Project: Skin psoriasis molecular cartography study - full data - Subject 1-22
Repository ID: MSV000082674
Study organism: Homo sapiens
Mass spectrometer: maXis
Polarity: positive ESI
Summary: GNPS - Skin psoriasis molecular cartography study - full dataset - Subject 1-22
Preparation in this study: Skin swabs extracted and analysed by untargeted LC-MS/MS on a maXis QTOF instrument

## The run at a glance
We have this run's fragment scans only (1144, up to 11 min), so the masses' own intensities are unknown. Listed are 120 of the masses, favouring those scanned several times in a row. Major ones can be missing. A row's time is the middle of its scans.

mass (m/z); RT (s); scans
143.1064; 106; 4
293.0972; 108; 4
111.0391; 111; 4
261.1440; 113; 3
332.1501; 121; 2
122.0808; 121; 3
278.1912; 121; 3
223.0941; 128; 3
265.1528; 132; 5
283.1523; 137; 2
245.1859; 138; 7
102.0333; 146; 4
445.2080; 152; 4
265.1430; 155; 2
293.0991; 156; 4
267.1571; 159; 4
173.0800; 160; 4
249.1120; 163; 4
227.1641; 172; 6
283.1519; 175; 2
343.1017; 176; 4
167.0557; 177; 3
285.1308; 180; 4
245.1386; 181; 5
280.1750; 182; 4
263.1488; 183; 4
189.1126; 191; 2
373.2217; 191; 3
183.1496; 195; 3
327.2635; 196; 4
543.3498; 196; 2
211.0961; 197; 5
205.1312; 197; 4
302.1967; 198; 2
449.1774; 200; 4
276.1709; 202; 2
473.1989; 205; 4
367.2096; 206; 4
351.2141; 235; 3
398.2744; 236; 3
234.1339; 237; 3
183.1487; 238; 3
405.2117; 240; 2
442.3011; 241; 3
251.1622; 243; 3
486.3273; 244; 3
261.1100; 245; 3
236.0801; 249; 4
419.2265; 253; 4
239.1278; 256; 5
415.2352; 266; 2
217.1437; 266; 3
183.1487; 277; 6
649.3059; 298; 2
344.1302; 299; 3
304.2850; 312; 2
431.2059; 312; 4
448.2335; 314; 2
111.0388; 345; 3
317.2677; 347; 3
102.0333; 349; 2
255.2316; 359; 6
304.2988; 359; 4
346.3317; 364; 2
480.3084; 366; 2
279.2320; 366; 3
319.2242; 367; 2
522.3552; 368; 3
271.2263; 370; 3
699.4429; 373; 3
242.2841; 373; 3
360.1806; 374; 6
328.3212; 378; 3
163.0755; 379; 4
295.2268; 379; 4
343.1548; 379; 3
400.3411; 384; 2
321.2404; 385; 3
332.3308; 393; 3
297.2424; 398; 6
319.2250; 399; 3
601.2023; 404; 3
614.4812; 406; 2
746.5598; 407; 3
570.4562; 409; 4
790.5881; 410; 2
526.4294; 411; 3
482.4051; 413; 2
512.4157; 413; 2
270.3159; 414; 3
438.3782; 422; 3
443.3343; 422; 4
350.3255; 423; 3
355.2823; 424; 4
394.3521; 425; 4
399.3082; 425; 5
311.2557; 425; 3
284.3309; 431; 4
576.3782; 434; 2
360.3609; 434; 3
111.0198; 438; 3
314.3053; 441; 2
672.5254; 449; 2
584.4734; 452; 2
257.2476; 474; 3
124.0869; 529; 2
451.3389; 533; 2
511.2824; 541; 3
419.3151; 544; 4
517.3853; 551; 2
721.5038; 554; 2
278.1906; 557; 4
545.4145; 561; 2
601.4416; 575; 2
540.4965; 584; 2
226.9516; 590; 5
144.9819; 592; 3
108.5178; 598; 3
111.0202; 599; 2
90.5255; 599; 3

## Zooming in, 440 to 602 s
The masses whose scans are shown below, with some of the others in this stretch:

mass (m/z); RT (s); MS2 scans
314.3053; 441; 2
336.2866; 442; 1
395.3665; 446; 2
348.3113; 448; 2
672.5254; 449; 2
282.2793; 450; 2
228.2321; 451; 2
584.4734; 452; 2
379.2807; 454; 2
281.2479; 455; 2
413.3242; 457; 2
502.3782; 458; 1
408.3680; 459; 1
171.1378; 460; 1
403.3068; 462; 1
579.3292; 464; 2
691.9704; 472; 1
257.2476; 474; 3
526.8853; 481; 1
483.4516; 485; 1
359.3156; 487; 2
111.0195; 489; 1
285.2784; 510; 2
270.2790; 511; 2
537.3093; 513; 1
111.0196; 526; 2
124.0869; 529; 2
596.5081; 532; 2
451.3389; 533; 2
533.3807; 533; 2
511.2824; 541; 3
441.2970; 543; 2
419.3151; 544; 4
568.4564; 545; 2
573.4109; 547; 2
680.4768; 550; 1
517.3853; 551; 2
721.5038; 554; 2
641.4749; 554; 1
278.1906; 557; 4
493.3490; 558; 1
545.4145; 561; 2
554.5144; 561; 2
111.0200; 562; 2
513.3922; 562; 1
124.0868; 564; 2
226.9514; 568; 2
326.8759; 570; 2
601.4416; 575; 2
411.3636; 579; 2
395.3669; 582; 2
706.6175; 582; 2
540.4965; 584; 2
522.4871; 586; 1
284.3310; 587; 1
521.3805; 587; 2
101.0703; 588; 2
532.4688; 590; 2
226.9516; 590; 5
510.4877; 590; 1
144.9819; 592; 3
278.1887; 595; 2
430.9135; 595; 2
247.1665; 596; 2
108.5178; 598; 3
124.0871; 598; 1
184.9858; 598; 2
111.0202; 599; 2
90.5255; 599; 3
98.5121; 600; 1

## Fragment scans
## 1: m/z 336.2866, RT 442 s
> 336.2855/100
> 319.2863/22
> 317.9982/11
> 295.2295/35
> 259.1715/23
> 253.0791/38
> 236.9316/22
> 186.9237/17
Ion formula C19H39NNaO2+; adduct and structure open. This ion alone may not settle the call.

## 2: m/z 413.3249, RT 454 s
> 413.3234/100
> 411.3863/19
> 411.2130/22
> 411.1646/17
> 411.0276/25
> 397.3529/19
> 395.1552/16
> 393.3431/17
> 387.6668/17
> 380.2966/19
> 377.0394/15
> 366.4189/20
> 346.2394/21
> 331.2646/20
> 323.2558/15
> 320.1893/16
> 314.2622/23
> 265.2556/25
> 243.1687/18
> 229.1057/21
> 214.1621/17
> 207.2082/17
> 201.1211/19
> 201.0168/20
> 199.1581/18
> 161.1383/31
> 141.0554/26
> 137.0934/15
Tentative composition C22H46NaO5+. This ion alone may not settle the call. Much of the strong signal is not assigned to this ion.

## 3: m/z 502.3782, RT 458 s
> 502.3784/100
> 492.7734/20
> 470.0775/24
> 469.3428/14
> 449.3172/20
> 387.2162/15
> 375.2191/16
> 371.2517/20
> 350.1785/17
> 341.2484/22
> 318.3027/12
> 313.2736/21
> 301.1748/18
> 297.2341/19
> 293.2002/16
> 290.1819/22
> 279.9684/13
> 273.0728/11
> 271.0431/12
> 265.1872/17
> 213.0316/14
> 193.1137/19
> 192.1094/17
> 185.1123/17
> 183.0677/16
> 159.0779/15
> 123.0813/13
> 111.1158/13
By mass alone: 123.0813 C8H11O+, 111.1158 C8H15+.

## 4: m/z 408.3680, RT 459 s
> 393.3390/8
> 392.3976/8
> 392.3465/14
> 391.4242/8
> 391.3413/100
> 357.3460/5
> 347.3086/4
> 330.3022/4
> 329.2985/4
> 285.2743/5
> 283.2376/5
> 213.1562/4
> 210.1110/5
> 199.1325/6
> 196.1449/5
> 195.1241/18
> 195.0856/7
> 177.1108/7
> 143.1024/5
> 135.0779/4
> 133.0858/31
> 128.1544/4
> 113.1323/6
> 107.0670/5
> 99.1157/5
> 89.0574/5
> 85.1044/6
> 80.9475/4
Fragments: 391.3413 C22H47O5+, 199.1325 C11H19O3+, 113.1323 C8H17+. [M+NH4]+ of C22H46O5; a weak lead is 2-[2-[2-(2-tetradecoxyethoxy)ethoxy]ethoxy]ethanol, CCCCCCCCCCCCCCOCCOCCOCCOCCO or something close to it. Estimated probability 0.55. Likely class: Organooxygen compounds.

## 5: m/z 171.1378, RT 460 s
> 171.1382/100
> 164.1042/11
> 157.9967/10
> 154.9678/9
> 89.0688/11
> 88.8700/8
Ion C10H19O2+, likely [M+H]+ of C10H18O2; structure open.

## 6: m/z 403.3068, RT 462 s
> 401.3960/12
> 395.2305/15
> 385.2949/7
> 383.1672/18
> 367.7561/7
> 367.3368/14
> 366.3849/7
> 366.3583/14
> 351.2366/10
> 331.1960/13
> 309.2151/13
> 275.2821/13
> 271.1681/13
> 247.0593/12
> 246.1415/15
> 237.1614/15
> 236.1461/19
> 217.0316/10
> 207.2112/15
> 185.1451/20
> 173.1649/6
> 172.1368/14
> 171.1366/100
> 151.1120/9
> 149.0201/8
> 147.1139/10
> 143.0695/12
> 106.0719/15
Ion formula C22H43O6+; adduct and structure open. This scan alone may not settle the call. Much of the strong signal is not assigned to this ion.

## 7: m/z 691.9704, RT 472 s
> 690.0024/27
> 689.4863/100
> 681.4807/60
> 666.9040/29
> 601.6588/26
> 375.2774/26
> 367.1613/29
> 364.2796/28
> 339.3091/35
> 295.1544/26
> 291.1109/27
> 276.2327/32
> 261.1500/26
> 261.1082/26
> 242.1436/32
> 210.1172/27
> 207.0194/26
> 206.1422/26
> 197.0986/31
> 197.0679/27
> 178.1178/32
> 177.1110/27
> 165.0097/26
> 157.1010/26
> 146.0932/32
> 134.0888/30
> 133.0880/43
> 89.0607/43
By mass alone: 157.1010 C12H13+, 89.0607 C4H9O2+. Often a marker: 89.0607 (polyethylene glycol unit); isomers are possible.

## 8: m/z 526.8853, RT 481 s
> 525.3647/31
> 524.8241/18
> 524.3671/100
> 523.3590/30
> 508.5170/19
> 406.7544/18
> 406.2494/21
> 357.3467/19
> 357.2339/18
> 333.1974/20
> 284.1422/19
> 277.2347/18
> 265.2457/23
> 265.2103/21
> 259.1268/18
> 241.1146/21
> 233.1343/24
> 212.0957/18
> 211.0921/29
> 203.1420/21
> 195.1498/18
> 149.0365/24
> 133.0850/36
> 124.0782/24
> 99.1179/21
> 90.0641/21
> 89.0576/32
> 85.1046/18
By mass alone: 99.1179 C7H15+.

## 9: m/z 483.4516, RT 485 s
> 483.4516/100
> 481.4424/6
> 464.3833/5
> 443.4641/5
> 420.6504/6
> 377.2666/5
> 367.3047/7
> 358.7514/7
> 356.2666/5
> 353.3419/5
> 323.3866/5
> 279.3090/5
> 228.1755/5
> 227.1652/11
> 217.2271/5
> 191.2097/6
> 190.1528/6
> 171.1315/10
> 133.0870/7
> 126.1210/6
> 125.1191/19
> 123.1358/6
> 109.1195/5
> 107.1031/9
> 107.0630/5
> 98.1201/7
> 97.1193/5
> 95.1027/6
Unassigned.

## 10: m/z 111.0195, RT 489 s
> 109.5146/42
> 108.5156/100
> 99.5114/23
Tentative composition C2H8O3P+. This scan alone may not settle the call. Much of the strong signal is not assigned to this ion.

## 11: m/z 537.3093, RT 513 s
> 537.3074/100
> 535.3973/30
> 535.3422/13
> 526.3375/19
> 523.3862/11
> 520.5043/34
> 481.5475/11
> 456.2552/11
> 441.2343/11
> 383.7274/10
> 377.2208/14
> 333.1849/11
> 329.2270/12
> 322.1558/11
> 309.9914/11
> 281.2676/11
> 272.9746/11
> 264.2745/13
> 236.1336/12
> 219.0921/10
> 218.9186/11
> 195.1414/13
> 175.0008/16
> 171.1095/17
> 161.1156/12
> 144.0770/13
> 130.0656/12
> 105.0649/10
By mass alone: 130.0656 C9H8N+, 105.0649 C3H9N2O2+. Often a marker: 130.0656 (indole methylene); isomers are possible.

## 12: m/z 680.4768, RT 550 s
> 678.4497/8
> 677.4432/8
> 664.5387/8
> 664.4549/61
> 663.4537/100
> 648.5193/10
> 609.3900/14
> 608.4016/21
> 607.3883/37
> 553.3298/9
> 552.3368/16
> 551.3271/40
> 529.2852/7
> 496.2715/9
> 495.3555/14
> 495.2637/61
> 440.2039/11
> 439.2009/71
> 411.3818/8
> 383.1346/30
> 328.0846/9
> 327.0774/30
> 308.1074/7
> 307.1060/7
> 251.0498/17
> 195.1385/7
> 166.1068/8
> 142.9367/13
Likely Tris(2,4-di-tert-butylphenyl)phosphate, CC(C)(C)c1ccc(OP(=O)(Oc2ccc(C(C)(C)C)cc2C(C)(C)C)Oc2ccc(C(C)(C)C)cc2C(C)(C)C)c(C(C)(C)C)c1 (C42H63O4P, [M+NH4]+). Estimated probability 0.78. Likely class: Organic phosphoric acids and derivatives.
Ranked candidates for C42H63O4P [M+NH4]+:
Tris(2,4-di-tert-butylphenyl)phosphate, CC(C)(C)c1ccc(OP(=O)(Oc2ccc(C(C)(C)C)cc2C(C)(C)C)Oc2ccc(C(C)(C)C)cc2C(C)(C)C)c(C(C)(C)C)c1 (78%)
none of these (22%)

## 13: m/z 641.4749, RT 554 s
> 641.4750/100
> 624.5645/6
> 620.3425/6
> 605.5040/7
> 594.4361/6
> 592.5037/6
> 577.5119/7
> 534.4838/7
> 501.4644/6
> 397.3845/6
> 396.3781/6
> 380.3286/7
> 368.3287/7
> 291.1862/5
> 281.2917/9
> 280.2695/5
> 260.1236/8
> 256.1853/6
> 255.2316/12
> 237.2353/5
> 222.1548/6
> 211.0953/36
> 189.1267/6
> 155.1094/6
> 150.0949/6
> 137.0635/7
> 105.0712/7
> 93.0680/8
Tentative composition C40H65O6+.

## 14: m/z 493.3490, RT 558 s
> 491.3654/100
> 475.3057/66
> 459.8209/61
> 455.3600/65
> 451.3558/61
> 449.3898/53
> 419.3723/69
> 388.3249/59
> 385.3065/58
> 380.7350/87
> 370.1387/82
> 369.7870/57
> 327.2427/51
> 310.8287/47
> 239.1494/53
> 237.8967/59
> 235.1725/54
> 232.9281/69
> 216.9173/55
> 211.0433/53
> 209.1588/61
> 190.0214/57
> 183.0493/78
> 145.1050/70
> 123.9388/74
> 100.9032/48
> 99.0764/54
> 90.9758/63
Tentative composition C27H50NaO6+. This scan alone may not settle the call. Much of the strong signal is not assigned to this ion.

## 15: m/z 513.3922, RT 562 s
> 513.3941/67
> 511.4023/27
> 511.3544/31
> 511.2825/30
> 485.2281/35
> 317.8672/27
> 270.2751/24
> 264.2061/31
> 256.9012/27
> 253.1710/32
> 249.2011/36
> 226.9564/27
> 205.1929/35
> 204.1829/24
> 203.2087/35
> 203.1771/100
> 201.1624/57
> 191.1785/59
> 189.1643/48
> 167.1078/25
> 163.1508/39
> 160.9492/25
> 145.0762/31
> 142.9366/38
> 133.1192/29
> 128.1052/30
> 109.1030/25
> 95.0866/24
Fragments: 201.1624 C15H21+, 191.1785 C14H23+, 189.1643 C14H21+. Ion formula C33H53O4+; adduct and structure open. Much of the strong signal is not assigned to this ion.

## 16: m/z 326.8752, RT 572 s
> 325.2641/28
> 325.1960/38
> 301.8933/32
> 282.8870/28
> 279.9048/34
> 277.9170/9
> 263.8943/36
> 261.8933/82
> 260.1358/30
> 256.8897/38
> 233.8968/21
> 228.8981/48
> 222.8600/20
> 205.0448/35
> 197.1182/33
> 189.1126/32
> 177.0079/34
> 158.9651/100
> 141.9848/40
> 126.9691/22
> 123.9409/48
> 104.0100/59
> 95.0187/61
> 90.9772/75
Losses from the precursor: CO2 to 282.8870, H3PO4 to 228.8981.

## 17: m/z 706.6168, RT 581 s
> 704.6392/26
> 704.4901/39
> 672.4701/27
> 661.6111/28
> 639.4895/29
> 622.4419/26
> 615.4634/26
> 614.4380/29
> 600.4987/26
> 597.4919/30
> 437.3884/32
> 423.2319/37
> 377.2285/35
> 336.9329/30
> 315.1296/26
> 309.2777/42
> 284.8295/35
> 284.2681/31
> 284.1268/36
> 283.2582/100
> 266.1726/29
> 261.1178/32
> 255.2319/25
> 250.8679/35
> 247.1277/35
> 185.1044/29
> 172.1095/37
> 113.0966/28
By mass alone: 113.0966 C7H13O+.

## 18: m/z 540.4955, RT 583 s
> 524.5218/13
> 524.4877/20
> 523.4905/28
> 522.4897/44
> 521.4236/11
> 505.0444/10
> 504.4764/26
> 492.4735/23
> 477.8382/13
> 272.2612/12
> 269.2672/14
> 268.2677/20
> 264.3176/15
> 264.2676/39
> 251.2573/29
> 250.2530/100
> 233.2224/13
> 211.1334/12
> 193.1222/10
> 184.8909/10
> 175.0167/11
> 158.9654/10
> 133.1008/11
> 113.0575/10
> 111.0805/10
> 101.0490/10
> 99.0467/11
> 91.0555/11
Tentative composition C33H66NO4+. Estimated probability 0.81.

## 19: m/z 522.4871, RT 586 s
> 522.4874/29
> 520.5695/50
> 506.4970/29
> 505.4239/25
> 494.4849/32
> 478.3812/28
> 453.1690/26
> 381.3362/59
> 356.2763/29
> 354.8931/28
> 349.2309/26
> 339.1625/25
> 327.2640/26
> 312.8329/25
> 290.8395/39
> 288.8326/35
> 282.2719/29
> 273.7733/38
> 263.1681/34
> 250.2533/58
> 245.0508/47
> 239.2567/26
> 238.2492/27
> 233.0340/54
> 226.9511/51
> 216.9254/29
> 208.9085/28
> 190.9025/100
Assigned ions: 381.3362 C24H45O3+, 250.2533 C17H32N+. Tentative composition C33H64NO3+. Much of the strong signal is not assigned to this ion.

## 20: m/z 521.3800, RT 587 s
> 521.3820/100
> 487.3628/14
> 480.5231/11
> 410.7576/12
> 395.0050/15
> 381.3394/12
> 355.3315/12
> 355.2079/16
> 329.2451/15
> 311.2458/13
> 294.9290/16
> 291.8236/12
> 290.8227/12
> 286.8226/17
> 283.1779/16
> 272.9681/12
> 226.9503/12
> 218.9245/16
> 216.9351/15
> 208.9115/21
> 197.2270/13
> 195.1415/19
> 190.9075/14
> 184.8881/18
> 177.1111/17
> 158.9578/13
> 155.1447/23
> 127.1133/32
Tentative composition C29H54NaO6+. This ion alone may not settle the call. Much of the strong signal is not assigned to this ion.

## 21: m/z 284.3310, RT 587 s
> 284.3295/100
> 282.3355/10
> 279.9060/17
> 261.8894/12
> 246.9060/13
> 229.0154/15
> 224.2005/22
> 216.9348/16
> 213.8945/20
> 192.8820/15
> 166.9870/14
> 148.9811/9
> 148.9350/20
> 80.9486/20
Tentative composition C19H42N+. Much of the strong signal is not assigned to this ion.

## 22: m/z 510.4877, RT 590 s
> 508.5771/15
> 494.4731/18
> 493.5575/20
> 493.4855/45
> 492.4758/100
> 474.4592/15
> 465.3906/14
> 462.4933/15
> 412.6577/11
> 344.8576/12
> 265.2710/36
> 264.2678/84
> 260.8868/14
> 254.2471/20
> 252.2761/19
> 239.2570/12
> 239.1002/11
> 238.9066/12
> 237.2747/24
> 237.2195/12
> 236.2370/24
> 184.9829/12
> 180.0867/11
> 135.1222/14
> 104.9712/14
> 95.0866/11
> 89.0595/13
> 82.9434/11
Assigned product ions: 492.4758 C32H62NO2+, 264.2678 C18H34N+, 254.2471 C16H32NO+, 236.2370 C16H30N+. Ion C32H64NO3+, likely [M+H]+ of C32H63NO3; structure open.

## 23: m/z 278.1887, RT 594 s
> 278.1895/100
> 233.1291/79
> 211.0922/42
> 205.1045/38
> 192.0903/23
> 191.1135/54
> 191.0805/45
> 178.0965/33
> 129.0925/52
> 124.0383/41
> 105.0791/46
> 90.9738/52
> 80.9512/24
Tentative composition C20H24N+. This scan alone may not settle the call. Much of the strong signal is not assigned to this ion.

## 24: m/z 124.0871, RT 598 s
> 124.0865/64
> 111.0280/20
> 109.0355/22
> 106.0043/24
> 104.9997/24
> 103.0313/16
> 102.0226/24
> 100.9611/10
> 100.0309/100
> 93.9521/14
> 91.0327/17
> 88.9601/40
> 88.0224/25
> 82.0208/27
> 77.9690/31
Tentative composition C6H10N3+. This scan alone may not settle the call. Much of the strong signal is not assigned to this ion.

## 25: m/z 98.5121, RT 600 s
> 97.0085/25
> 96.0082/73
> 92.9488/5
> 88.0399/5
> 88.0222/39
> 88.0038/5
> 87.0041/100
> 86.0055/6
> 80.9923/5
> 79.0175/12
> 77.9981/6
No confident match or formula.

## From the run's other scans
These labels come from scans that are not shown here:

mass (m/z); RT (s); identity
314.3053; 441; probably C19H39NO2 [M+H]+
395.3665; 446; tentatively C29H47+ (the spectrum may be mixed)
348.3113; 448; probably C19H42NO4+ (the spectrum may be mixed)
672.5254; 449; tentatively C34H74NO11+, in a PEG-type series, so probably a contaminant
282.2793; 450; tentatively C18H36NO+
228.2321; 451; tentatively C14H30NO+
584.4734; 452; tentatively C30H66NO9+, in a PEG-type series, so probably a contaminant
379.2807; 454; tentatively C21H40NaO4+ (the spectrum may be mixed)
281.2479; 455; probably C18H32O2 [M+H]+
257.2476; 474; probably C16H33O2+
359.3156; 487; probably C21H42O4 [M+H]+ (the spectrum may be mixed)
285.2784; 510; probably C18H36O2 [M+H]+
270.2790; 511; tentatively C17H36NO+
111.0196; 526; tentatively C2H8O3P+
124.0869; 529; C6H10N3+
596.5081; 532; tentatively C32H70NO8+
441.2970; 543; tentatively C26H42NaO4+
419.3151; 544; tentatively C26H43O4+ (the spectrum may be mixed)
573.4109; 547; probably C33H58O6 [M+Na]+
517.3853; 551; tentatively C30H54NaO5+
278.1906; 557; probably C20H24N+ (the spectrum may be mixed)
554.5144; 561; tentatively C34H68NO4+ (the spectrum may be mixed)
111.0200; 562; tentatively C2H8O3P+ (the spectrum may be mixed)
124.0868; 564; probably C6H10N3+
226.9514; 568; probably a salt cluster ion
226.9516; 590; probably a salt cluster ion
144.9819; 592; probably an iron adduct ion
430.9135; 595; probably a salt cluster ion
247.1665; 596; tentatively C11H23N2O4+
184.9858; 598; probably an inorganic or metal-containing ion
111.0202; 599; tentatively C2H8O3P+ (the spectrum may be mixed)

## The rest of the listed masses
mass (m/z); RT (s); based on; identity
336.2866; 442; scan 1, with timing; probably [M+Na]+ of the molecule that gives 314.3053 (C19H39NO2)
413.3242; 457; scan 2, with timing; probably [M+Na]+ of the molecule that gives 408.3680 (C22H46O5), usually a lab contaminant
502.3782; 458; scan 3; no label
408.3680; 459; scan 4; tentatively 2-[2-[2-(2-tetradecoxyethoxy)ethoxy]ethoxy]ethanol or an isomer, C22H46O5 [M+NH4]+, usually a lab contaminant
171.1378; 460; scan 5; probably C10H18O2 [M+H]+
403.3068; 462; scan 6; probably C22H43O6+ (the spectrum may be mixed)
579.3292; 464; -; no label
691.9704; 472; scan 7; no label
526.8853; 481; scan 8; no label
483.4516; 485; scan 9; no label
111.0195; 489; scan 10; tentatively C2H8O3P+ (the spectrum may be mixed)
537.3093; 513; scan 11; no label
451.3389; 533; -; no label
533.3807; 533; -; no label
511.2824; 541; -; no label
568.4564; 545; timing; probably [M+NH4]+ of the molecule that gives 573.4109 (C33H58O6)
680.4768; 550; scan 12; likely Tris(2,4-di-tert-butylphenyl)phosphate, C42H63O4P [M+NH4]+, usually a lab contaminant
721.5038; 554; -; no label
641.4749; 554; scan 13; tentatively C40H65O6+
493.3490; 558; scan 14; tentatively C27H50NaO6+ (the spectrum may be mixed)
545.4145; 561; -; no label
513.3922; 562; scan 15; probably C33H53O4+ (the spectrum may be mixed)
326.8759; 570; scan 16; no label
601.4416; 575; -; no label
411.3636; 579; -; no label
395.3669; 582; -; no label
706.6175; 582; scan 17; no label
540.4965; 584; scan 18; tentatively C33H66NO4+
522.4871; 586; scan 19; tentatively C33H64NO3+ (the spectrum may be mixed)
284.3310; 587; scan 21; tentatively C19H42N+ (the spectrum may be mixed)
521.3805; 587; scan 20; tentatively C29H54NaO6+ (the spectrum may be mixed)
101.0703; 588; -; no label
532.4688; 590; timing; probably [M+Na]+ of the molecule that gives 510.4877 (C32H63NO3)
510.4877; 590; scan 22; probably C32H63NO3 [M+H]+
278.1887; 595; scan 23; tentatively C20H24N+ (the spectrum may be mixed)
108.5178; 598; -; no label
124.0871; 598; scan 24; tentatively C6H10N3+ (the spectrum may be mixed)
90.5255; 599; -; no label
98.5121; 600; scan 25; no label

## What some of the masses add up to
- At 441 s, 2 masses probably come from one molecule, C19H39NO2: 314.3053 [M+H]+ and 336.2866 [M+Na]+.
- At 459 s, 2 masses probably come from one molecule, tentatively 2-[2-[2-(2-tetradecoxyethoxy)ethoxy]ethoxy]ethanol or an isomer (C22H46O5), usually a lab contaminant: 408.3680 [M+NH4]+ and 413.3242 [M+Na]+.
- At 547 s, 2 masses probably come from one molecule, C33H58O6: 573.4109 [M+Na]+ and 568.4564 [M+NH4]+.
- At 590 s, 2 masses probably come from one molecule, C32H63NO3: 510.4877 [M+H]+ and 532.4688 [M+Na]+.